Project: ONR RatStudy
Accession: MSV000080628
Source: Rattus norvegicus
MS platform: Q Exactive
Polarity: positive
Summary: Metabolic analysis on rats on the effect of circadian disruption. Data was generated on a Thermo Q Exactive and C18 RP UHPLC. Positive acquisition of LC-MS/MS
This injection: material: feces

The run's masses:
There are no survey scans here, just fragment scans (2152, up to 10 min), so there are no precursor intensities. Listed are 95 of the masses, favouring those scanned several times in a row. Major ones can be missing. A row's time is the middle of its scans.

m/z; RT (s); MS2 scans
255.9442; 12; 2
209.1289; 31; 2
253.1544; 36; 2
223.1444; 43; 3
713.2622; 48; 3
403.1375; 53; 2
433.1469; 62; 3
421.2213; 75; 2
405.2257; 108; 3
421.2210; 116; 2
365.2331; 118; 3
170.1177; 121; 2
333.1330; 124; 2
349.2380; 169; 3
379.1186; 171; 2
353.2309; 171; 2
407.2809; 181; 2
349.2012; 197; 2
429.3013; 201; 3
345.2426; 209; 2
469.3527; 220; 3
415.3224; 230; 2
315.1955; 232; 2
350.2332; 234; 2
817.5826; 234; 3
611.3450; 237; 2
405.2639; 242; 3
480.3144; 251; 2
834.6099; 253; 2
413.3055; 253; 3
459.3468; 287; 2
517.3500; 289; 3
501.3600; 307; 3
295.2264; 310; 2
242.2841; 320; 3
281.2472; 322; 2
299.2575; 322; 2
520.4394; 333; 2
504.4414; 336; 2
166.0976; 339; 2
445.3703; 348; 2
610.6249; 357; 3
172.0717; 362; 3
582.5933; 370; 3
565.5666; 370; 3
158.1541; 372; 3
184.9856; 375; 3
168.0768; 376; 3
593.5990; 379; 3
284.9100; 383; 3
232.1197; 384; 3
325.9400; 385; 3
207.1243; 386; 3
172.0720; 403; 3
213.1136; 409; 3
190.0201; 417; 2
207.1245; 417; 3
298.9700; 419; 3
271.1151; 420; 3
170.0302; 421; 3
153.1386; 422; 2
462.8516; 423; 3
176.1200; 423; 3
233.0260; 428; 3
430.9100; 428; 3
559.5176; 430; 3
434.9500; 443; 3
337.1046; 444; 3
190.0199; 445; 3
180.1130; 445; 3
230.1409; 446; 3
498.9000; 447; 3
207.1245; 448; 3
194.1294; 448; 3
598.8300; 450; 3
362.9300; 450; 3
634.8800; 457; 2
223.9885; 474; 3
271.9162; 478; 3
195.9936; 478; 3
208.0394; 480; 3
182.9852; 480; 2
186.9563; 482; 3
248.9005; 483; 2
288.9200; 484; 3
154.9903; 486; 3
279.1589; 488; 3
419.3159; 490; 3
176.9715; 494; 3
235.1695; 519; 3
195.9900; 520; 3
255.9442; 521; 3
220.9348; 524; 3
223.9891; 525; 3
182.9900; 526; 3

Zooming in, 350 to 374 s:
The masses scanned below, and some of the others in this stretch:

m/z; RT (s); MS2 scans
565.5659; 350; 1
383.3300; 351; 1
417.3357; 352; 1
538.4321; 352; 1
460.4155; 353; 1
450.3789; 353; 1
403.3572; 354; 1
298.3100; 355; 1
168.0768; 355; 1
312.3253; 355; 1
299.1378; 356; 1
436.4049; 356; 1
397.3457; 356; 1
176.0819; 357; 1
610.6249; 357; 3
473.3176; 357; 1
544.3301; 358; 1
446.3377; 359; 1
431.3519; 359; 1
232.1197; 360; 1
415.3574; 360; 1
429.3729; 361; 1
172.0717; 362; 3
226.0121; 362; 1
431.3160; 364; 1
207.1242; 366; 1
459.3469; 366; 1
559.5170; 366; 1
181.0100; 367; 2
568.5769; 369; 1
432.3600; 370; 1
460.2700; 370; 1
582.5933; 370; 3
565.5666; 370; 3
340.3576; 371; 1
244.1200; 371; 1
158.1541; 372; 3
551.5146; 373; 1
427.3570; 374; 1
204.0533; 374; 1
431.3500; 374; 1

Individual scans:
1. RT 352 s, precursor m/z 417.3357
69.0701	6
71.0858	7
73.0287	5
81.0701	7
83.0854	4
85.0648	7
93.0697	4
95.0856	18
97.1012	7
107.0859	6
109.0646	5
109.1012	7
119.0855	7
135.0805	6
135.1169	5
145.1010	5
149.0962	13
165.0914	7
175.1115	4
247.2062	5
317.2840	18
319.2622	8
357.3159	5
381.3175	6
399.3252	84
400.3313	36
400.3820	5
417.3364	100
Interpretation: The ion is C27H45O3+. Confidence 1.00.
Annotated peaks:
- 417.3364 C27H45O3+ precursor
- 399.3252 C27H43O2+ (loss of H2O)
- 381.3175 C27H41O+ (loss of 2 H2O)
- 357.3159 C25H41O+ (loss of C2H4O2)
- 319.2622 C21H35O2+ (loss of C6H10O)
- 317.2840 C22H37O+ (loss of C5H8O2)
- 247.2062 C17H27O+ (loss of C10H18O2)
- 175.1115 C12H15O+
- 165.0914 C10H13O2+
- 149.0962 C10H13O+
- 145.1010 C11H13+
- 135.1169 C10H15+
- 135.0805 C9H11O+
- 119.0855 C9H11+
- 109.1012 C8H13+
- 109.0646 C7H9O+
- 107.0859 C8H11+
- 97.1012 C7H13+
- 95.0856 C7H11+
- 93.0697 C7H9+
- 85.0648 C5H9O+
- 83.0854 C6H11+
- 81.0701 C6H9+
- 73.0287 C3H5O2+
- 71.0858 C5H11+
- 69.0701 C5H9+

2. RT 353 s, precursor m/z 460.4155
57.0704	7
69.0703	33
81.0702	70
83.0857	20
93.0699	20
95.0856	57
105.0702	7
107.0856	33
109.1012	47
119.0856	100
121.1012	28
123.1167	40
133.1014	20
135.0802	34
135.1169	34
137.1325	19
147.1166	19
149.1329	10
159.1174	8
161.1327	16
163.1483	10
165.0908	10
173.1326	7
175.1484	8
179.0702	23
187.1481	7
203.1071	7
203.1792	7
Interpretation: Ion C30H54NO2+, likely [M+NH4]+ of C30H50O2; structure open. Confidence 0.93.
Annotated peaks:
- 203.1792 C15H23+
- 203.1071 C13H15O2+
- 187.1481 C14H19+
- 175.1484 C13H19+
- 173.1326 C13H17+
- 165.0908 C10H13O2+
- 163.1483 C12H19+
- 161.1327 C12H17+
- 159.1174 C12H15+
- 149.1329 C11H17+
- 147.1166 C11H15+
- 137.1325 C10H17+
- 135.1169 C10H15+
- 135.0802 C9H11O+
- 133.1014 C10H13+
- 123.1167 C9H15+
- 121.1012 C9H13+
- 119.0856 C9H11+
- 109.1012 C8H13+
- 107.0856 C8H11+
- 105.0702 C8H9+
- 95.0856 C7H11+
- 93.0699 C7H9+
- 83.0857 C6H11+
- 81.0702 C6H9+
- 69.0703 C5H9+
- 57.0704 C4H9+
Ranked candidates for C30H50O2 [M+NH4]+:
- diepoxysqualene, CC(=CCCC=C(C)CCC=C(C)CCC1OC1(C)C)CCC=C(C)CCC1OC1(C)C: 0.20
- CC(=CCCC=C(C)CCC1OC1(C)C)CCC=C(C)CCC=C(C)CCC1OC1(C)C: 0.03
- not listed: 0.77

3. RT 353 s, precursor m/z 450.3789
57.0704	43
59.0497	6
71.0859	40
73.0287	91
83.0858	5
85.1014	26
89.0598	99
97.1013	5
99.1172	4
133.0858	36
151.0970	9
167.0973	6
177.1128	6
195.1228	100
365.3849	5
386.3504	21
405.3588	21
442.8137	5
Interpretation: Ion C24H52NO6+, likely [M+NH4]+ of C24H48O6; structure open. Confidence 0.98.
Annotated peaks:
- 405.3588 C23H49O5+ (loss of CH3NO)
- 195.1228 C8H19O5+
- 151.0970 C6H15O4+
- 97.1013 C7H13+
- 85.1014 C6H13+
- 83.0858 C6H11+
- 73.0287 C3H5O2+
- 71.0859 C5H11+
- 59.0497 C3H7O+
- 57.0704 C4H9+
Ranked candidates for C24H48O6 [M+NH4]+:
- CCCCCCCCCCCCCCCOCCOCCOCCOCCOC=O (in silico): 0.20
- not listed: 0.80

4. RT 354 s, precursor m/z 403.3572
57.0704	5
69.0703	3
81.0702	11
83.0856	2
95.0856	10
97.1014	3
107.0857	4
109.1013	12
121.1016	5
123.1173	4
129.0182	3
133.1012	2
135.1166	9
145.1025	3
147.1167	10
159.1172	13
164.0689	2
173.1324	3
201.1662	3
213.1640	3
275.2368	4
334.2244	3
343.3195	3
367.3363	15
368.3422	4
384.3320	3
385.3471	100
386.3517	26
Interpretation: Ion formula probably C27H47O2+. Confidence 0.76.
Annotated peaks:
- 385.3471 C27H45O+ (loss of H2O)
- 367.3363 C27H43+ (loss of 2 H2O)
- 159.1172 C12H15+
- 147.1167 C11H15+
- 135.1166 C10H15+
- 121.1016 C9H13+
- 109.1013 C8H13+
- 95.0856 C7H11+
- 81.0702 C6H9+
- 57.0704 C4H9+
Ranked candidates for C27H46O2 [M+H]+:
- 7alpha-Hydroxycholesterol, CC(C)CCCC(C)C1CCC2C3C(O)C=C4CC(O)CCC4(C)C3CCC12C: 0.27
- CC(C)CCCC(C)C1CCC2(O)C3CC=C4CC(O)CCC4(C)C3CCC12C: 0.13
- 5Alpha-Cholestan-3Beta-Ol-6-One, CC(C)CCCC(C)C1CCC2C3CC(=O)C4CC(O)CCC4(C)C3CCC12C: 0.08
- CCCCCCCCC1CCC2C3CC(=O)C4CC(O)CCC4(C)C3CCC12C: 0.05
- 5a-hydroxy-6-ketocholestane, CC(C)CCCC(C)C1CCC2C3CC(=O)C4(O)CCCCC4(C)C3CCC12C: 0.03
- not listed: 0.44

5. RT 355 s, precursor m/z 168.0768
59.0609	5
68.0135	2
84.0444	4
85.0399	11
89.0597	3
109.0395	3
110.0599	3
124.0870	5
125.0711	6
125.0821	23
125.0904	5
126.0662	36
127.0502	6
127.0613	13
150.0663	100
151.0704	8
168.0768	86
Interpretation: Ion C7H10N3O2+, likely [M+H]+ of C7H9N3O2; structure open. Confidence 0.96.
Annotated peaks:
- 168.0768 C7H10N3O2+ precursor
- 150.0663 C7H8N3O+ (loss of H2O)
- 127.0502 C5H7N2O2+ (loss of C2H3N)
- 126.0662 C5H8N3O+ (loss of C2H2O)
- 125.0711 C6H9N2O+ (loss of HNCO)
- 124.0870 C6H10N3+ (loss of CO2)
- 85.0399 C3H5N2O+ (loss of C4H5NO)
- 59.0609 C2H7N2+ (loss of C5H3NO2)
Ranked candidates for C7H9N3O2 [M+H]+:
- N-(6-methoxypyrimidin-4-yl)acetamide, COc1cc(NC(C)=O)ncn1: 0.06
- CC(=O)c1c(N)nc(C)[nH]c1=O (in silico): 0.04
- N-(2-methyl-6-oxo-1H-pyrimidin-4-yl)acetamide, CC(=O)Nc1cc(=O)[nH]c(C)n1 (in silico): 0.03
- not listed: 0.87

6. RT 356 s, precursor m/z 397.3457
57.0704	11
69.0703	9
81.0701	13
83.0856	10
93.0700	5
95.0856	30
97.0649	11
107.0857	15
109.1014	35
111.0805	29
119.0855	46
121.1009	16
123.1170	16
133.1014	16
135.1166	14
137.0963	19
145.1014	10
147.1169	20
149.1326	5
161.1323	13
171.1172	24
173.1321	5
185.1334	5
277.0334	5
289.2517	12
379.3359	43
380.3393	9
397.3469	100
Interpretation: The ion is C28H45O+. Confidence 1.00.
Annotated peaks:
- 397.3469 C28H45O+ precursor
- 379.3359 C28H43+ (loss of H2O)
- 289.2517 C20H33O+ (loss of C8H12)
- 185.1334 C14H17+
- 173.1321 C13H17+
- 171.1172 C13H15+
- 161.1323 C12H17+
- 149.1326 C11H17+
- 147.1169 C11H15+
- 145.1014 C11H13+
- 137.0963 C9H13O+
- 135.1166 C10H15+
- 133.1014 C10H13+
- 123.1170 C9H15+
- 121.1009 C9H13+
- 119.0855 C9H11+
- 111.0805 C7H11O+
- 109.1014 C8H13+
- 107.0857 C8H11+
- 97.0649 C6H9O+
- 95.0856 C7H11+
- 93.0700 C7H9+
- 83.0856 C6H11+
- 81.0701 C6H9+
- 69.0703 C5H9+
- 57.0704 C4H9+

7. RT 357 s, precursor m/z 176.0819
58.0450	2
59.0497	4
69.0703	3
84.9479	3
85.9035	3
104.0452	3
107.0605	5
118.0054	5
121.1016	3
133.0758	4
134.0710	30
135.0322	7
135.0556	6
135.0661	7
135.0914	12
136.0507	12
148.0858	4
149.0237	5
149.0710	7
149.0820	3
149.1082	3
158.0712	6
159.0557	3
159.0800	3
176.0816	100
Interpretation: Ion C9H10N3O+, likely [M+H]+ of C9H9N3O; structure open. Confidence 0.94.
Annotated peaks:
- 176.0816 C9H10N3O+ precursor
- 159.0800 C9H9N3+•
- 159.0557 C9H7N2O+ (loss of NH3)
- 158.0712 C9H8N3+ (loss of H2O)
- 149.0710 C8H9N2O+ (loss of HCN)
- 136.0507 C6H6N3O+ (loss of C3H4)
- 135.0556 C7H7N2O+ (loss of C2H3N)
- 134.0710 C7H8N3+ (loss of C2H2O)
- 133.0758 C8H9N2+ (loss of HNCO)
- 107.0605 C6H7N2+ (loss of C3H3NO)
- 59.0497 C3H7O+ (loss of C6H3N3)

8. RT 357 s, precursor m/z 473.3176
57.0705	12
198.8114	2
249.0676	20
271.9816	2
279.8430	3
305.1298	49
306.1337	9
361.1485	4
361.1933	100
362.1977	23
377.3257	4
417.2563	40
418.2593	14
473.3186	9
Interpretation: Ion C29H46O3P+, likely [M+H]+ of C29H45O3P; structure open. Confidence 0.94.
Annotated peaks:
- 473.3186 C29H46O3P+ precursor
- 417.2563 C25H38O3P+ (loss of C4H8)
- 361.1933 C21H30O3P+ (loss of C8H16)
- 305.1298 C17H22O3P+ (loss of C12H24)
- 249.0676 C13H14O3P+
- 57.0705 C4H9+
Ranked candidates for C29H45O3P [M+H]+:
- CC(C)(C)c1ccc(OP(C)(=O)Oc2ccc(C(C)(C)C)cc2C(C)(C)C)c(C(C)(C)C)c1: 0.25
- bis(2,4-ditert-butylphenyl) methyl phosphite, COP(Oc1ccc(C(C)(C)C)cc1C(C)(C)C)Oc1ccc(C(C)(C)C)cc1C(C)(C)C: 0.14
- Cc1cc(C(C)(C)C)c(OP(O)Oc2ccc(C(C)(C)C)cc2C(C)(C)C)c(C(C)(C)C)c1: 0.11
- not listed: 0.50

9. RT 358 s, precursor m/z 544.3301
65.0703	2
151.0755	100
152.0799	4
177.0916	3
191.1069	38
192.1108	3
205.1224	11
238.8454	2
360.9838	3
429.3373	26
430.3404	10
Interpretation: Ion C28H50NO7S+, likely [M+NH4]+ of C28H46O7S; structure open. Confidence 0.98.
Annotated peaks:
- 429.3373 C25H49O3S+ (loss of C3HNO4)
- 205.1224 C13H17O2+
- 191.1069 C12H15O2+
- 151.0755 C9H11O2+
Ranked candidates for C28H46O7S [M+NH4]+:
- Cc1c(OS(=O)(=O)O)cc2c(c1C)OC(C)(CCCC(C)CCCC(C)CCCC(C)C(=O)O)CC2 (in silico): 0.20
- Cc1c(OS(=O)(=O)O)cc2c(c1C)OC(C)(CCCCC(C)CCC(C)CCCC(C)C(=O)O)CC2: 0.03
- not listed: 0.77

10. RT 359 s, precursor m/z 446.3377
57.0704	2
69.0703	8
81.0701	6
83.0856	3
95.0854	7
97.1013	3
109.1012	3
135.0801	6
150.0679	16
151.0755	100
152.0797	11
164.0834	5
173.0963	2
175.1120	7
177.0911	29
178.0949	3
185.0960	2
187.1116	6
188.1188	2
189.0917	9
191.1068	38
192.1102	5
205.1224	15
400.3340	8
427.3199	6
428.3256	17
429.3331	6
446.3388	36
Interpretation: C26H44N3O3+ fits the precursor's mass; [M+H]+ of C26H43N3O3. Structure not assigned.
Annotated peaks:
- 446.3388 C26H44N3O3+ precursor
- 428.3256 C26H42N3O2+ (loss of H2O)
- 400.3340 C25H42N3O+ (loss of CH2O2)
- 205.1224 C13H17O2+
- 191.1068 C12H15O2+
- 189.0917 C12H13O2+
- 187.1116 C13H15O+
- 177.0911 C11H13O2+
- 175.1120 C12H15O+
- 151.0755 C9H11O2+
- 150.0679 C9H10O2+•
- 135.0801 C9H11O+
- 95.0854 C7H11+
- 81.0701 C6H9+
- 69.0703 C5H9+

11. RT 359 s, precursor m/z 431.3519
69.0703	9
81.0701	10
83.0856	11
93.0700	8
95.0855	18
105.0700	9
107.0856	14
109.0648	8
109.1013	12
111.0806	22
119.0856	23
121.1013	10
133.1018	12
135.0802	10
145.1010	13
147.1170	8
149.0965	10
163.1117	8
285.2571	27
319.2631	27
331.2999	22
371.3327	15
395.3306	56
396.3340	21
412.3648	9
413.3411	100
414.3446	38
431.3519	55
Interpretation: The ion is C28H47O3+. Confidence 1.00.
Annotated peaks:
- 431.3519 C28H47O3+ precursor
- 413.3411 C28H45O2+ (loss of H2O)
- 395.3306 C28H43O+ (loss of 2 H2O)
- 371.3327 C26H43O+ (loss of C2H4O2)
- 331.2999 C23H39O+ (loss of C5H8O2)
- 319.2631 C21H35O2+ (loss of C7H12O)
- 285.2571 C21H33+ (loss of C7H14O3)
- 163.1117 C11H15O+
- 149.0965 C10H13O+
- 147.1170 C11H15+
- 145.1010 C11H13+
- 135.0802 C9H11O+
- 133.1018 C10H13+
- 121.1013 C9H13+
- 119.0856 C9H11+
- 111.0806 C7H11O+
- 109.1013 C8H13+
- 109.0648 C7H9O+
- 107.0856 C8H11+
- 105.0700 C8H9+
- 95.0855 C7H11+
- 93.0700 C7H9+
- 83.0856 C6H11+
- 81.0701 C6H9+
- 69.0703 C5H9+

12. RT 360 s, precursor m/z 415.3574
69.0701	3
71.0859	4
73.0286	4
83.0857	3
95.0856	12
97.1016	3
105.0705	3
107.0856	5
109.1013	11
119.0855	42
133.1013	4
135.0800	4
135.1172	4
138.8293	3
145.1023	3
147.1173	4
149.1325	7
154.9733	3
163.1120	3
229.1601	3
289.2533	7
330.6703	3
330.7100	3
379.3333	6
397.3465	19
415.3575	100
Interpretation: Ion formula probably C28H47O2+. Confidence 0.81.
Annotated peaks:
- 415.3575 C28H47O2+ precursor
- 397.3465 C28H45O+ (loss of H2O)
- 289.2533 C20H33O+ (loss of C8H14O)
- 229.1601 C16H21O+ (loss of C12H26O)
- 163.1120 C11H15O+
- 149.1325 C11H17+
- 147.1173 C11H15+
- 145.1023 C11H13+
- 135.1172 C10H15+
- 135.0800 C9H11O+
- 133.1013 C10H13+
- 119.0855 C9H11+
- 109.1013 C8H13+
- 107.0856 C8H11+
- 105.0705 C8H9+
- 97.1016 C7H13+
- 95.0856 C7H11+
- 83.0857 C6H11+
- 73.0286 C3H5O2+
- 71.0859 C5H11+
- 69.0701 C5H9+

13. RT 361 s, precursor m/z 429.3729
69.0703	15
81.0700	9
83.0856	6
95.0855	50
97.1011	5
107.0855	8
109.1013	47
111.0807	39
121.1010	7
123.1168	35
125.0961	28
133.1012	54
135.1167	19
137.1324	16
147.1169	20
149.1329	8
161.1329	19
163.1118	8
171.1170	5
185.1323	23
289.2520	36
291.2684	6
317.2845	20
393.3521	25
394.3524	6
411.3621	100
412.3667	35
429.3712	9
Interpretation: The ion is C29H49O2+. Confidence 1.00. Class: Steroids and steroid derivatives.
Annotated peaks:
- 429.3712 C29H49O2+ precursor
- 411.3621 C29H47O+ (loss of H2O)
- 393.3521 C29H45+ (loss of 2 H2O)
- 317.2845 C22H37O+ (loss of C7H12O)
- 291.2684 C20H35O+ (loss of C9H14O)
- 289.2520 C20H33O+ (loss of C9H16O)
- 185.1323 C14H17+
- 171.1170 C13H15+
- 163.1118 C11H15O+
- 161.1329 C12H17+
- 149.1329 C11H17+
- 147.1169 C11H15+
- 137.1324 C10H17+
- 135.1167 C10H15+
- 133.1012 C10H13+
- 125.0961 C8H13O+
- 123.1168 C9H15+
- 121.1010 C9H13+
- 111.0807 C7H11O+
- 109.1013 C8H13+
- 107.0855 C8H11+
- 97.1011 C7H13+
- 95.0855 C7H11+
- 83.0856 C6H11+
- 81.0700 C6H9+
- 69.0703 C5H9+

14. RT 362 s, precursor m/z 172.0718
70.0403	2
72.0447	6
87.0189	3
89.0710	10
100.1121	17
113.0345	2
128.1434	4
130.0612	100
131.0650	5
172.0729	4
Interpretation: Ion C6H10N3O3+, likely [M+H]+ of C6H9N3O3; structure open. Confidence 0.92.
Annotated peaks:
- 172.0729 C6H10N3O3+ precursor
- 130.0612 C4H8N3O2+ (loss of C2H2O)
- 89.0710 C3H9N2O+ (loss of C3HNO2)
- 72.0447 C3H6NO+ (loss of C3H4N2O2)
Ranked candidates for C6H9N3O3 [M+H]+:
- 1-[2-(nitromethylidene)imidazolidin-1-yl]ethanone, CC(=O)N1CCNC1=C[N+](=O)[O-]: 0.11
- not listed: 0.89

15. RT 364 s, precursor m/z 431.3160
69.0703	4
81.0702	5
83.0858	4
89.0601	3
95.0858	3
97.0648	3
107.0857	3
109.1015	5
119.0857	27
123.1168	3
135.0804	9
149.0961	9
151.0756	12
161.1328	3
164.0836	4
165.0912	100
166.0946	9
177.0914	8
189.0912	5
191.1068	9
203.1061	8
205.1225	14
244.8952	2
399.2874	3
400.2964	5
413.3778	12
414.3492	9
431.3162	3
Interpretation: Ion C27H43O4+, likely [M+H]+ of C27H42O4; structure open. This scan alone may not settle the call. Confidence 0.74.
Annotated peaks:
- 431.3162 C27H43O4+ precursor
- 205.1225 C13H17O2+
- 203.1061 C13H15O2+
- 191.1068 C12H15O2+
- 189.0912 C12H13O2+
- 177.0914 C11H13O2+
- 165.0912 C10H13O2+
- 151.0756 C9H11O2+
- 149.0961 C10H13O+
- 135.0804 C9H11O+
- 119.0857 C9H11+
- 109.1015 C8H13+
- 83.0858 C6H11+
- 81.0702 C6H9+
Ranked candidates for C27H42O4 [M+H]+:
- COC(=O)CCC(C)=CCCC(C)CCCC1(C)CCc2c(C)c(O)c(C)c(C)c2O1 (in silico): 0.08
- Cc1c(C)c2c(c(C)c1OCCC(=O)O)CCC(C)(C=CCC(C)CCCC(C)C)O2: 0.05
- CCCCCCCC=CC1(C)CCc2c(C)c(OCCCCC(=O)O)c(C)c(C)c2O1: 0.03
- not listed: 0.84

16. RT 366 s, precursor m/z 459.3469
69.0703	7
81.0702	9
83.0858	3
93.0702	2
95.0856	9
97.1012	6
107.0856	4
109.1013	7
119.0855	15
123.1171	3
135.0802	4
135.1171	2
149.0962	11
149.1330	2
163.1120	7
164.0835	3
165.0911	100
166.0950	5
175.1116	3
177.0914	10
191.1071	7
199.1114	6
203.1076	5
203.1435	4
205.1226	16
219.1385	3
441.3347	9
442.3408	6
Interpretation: The ion is C29H47O4+. Confidence 1.00.
Annotated peaks:
- 441.3347 C29H45O3+ (loss of H2O)
- 205.1226 C13H17O2+
- 203.1435 C14H19O+
- 203.1076 C13H15O2+
- 199.1114 C14H15O+
- 191.1071 C12H15O2+
- 177.0914 C11H13O2+
- 165.0911 C10H13O2+
- 163.1120 C11H15O+
- 149.0962 C10H13O+
- 135.0802 C9H11O+
- 119.0855 C9H11+
- 109.1013 C8H13+
- 107.0856 C8H11+
- 97.1012 C7H13+
- 95.0856 C7H11+
- 81.0702 C6H9+
- 69.0703 C5H9+

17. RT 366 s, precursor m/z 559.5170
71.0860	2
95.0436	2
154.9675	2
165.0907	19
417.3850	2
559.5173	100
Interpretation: Tentatively N-[2-(hexadecanoylamino)ethyl]hexadecanamide, CCCCCCCCCCCCCCCC(=O)NCCNC(=O)CCCCCCCCCCCCCCC or a related isomer (C34H68N2O2, [M+Na]+). Another ion of the same compound would help confirm this. Confidence 0.62.
Annotated peaks:
- 559.5173 C34H68N2NaO2+ precursor
- 165.0907 C10H13O2+
- 71.0860 C5H11+

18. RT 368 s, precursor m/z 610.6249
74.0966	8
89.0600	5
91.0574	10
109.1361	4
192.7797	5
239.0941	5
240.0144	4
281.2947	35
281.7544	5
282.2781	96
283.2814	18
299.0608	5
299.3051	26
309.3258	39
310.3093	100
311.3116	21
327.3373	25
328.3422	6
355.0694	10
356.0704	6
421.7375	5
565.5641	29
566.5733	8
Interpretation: Low-mass fragments fit 89.0600 C4H9O2+, 74.0966 C4H12N+. Formula candidates: C38H80N3O2+, score 0.34.

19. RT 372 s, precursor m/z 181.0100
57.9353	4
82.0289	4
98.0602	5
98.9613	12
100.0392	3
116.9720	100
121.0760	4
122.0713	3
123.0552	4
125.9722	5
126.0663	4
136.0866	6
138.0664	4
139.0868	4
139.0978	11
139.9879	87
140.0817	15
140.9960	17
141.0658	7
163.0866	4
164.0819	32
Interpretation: No annotation.

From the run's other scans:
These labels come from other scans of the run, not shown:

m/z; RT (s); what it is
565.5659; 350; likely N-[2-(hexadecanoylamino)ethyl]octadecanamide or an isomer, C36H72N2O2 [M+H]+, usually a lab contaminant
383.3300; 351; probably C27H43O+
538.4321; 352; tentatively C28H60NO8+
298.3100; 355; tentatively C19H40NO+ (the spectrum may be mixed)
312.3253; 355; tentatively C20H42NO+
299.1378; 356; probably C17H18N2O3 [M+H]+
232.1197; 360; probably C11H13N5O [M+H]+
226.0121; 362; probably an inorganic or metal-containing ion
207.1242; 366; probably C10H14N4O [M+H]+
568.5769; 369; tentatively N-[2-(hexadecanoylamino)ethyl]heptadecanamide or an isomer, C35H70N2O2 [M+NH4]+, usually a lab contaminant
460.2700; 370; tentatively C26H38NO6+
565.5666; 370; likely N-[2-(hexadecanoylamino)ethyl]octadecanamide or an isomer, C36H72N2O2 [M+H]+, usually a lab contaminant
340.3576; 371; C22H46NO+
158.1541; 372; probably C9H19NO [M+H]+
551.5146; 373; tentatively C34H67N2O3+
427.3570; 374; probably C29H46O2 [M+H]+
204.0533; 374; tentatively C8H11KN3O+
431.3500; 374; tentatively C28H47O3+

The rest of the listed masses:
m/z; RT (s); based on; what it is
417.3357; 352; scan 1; C27H45O3+
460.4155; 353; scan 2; probably C30H50O2 [M+NH4]+
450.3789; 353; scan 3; probably C24H48O6 [M+NH4]+
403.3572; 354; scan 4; tentatively C27H47O2+
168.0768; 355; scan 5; probably C7H9N3O2 [M+H]+
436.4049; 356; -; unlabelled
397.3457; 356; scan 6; C28H45O+
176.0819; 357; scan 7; probably C9H9N3O [M+H]+
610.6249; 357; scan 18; unlabelled
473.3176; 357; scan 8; probably C29H45O3P [M+H]+
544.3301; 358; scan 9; probably C28H46O7S [M+NH4]+
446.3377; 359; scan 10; probably C26H43N3O3 [M+H]+
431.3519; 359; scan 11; C28H47O3+
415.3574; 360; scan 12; tentatively C28H47O2+
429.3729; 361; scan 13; C29H49O2+
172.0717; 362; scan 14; probably C6H9N3O3 [M+H]+
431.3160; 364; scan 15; probably C27H42O4 [M+H]+
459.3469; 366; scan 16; C29H47O4+
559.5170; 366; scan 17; tentatively N-[2-(hexadecanoylamino)ethyl]hexadecanamide or an isomer, C34H68N2O2 [M+Na]+, usually a lab contaminant
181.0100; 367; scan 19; unlabelled
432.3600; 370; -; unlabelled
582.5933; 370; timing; probably [M+NH4]+ of the molecule that gives 565.5666 (likely N-[2-(hexadecanoylamino)ethyl]octadecanamide or an isomer), usually a lab contaminant
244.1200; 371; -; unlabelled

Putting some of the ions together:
- At 370 s, 2 masses probably come from one molecule, likely N-[2-(hexadecanoylamino)ethyl]octadecanamide or an isomer (C36H72N2O2), usually a lab contaminant: 565.5666 [M+H]+ and 582.5933 [M+NH4]+.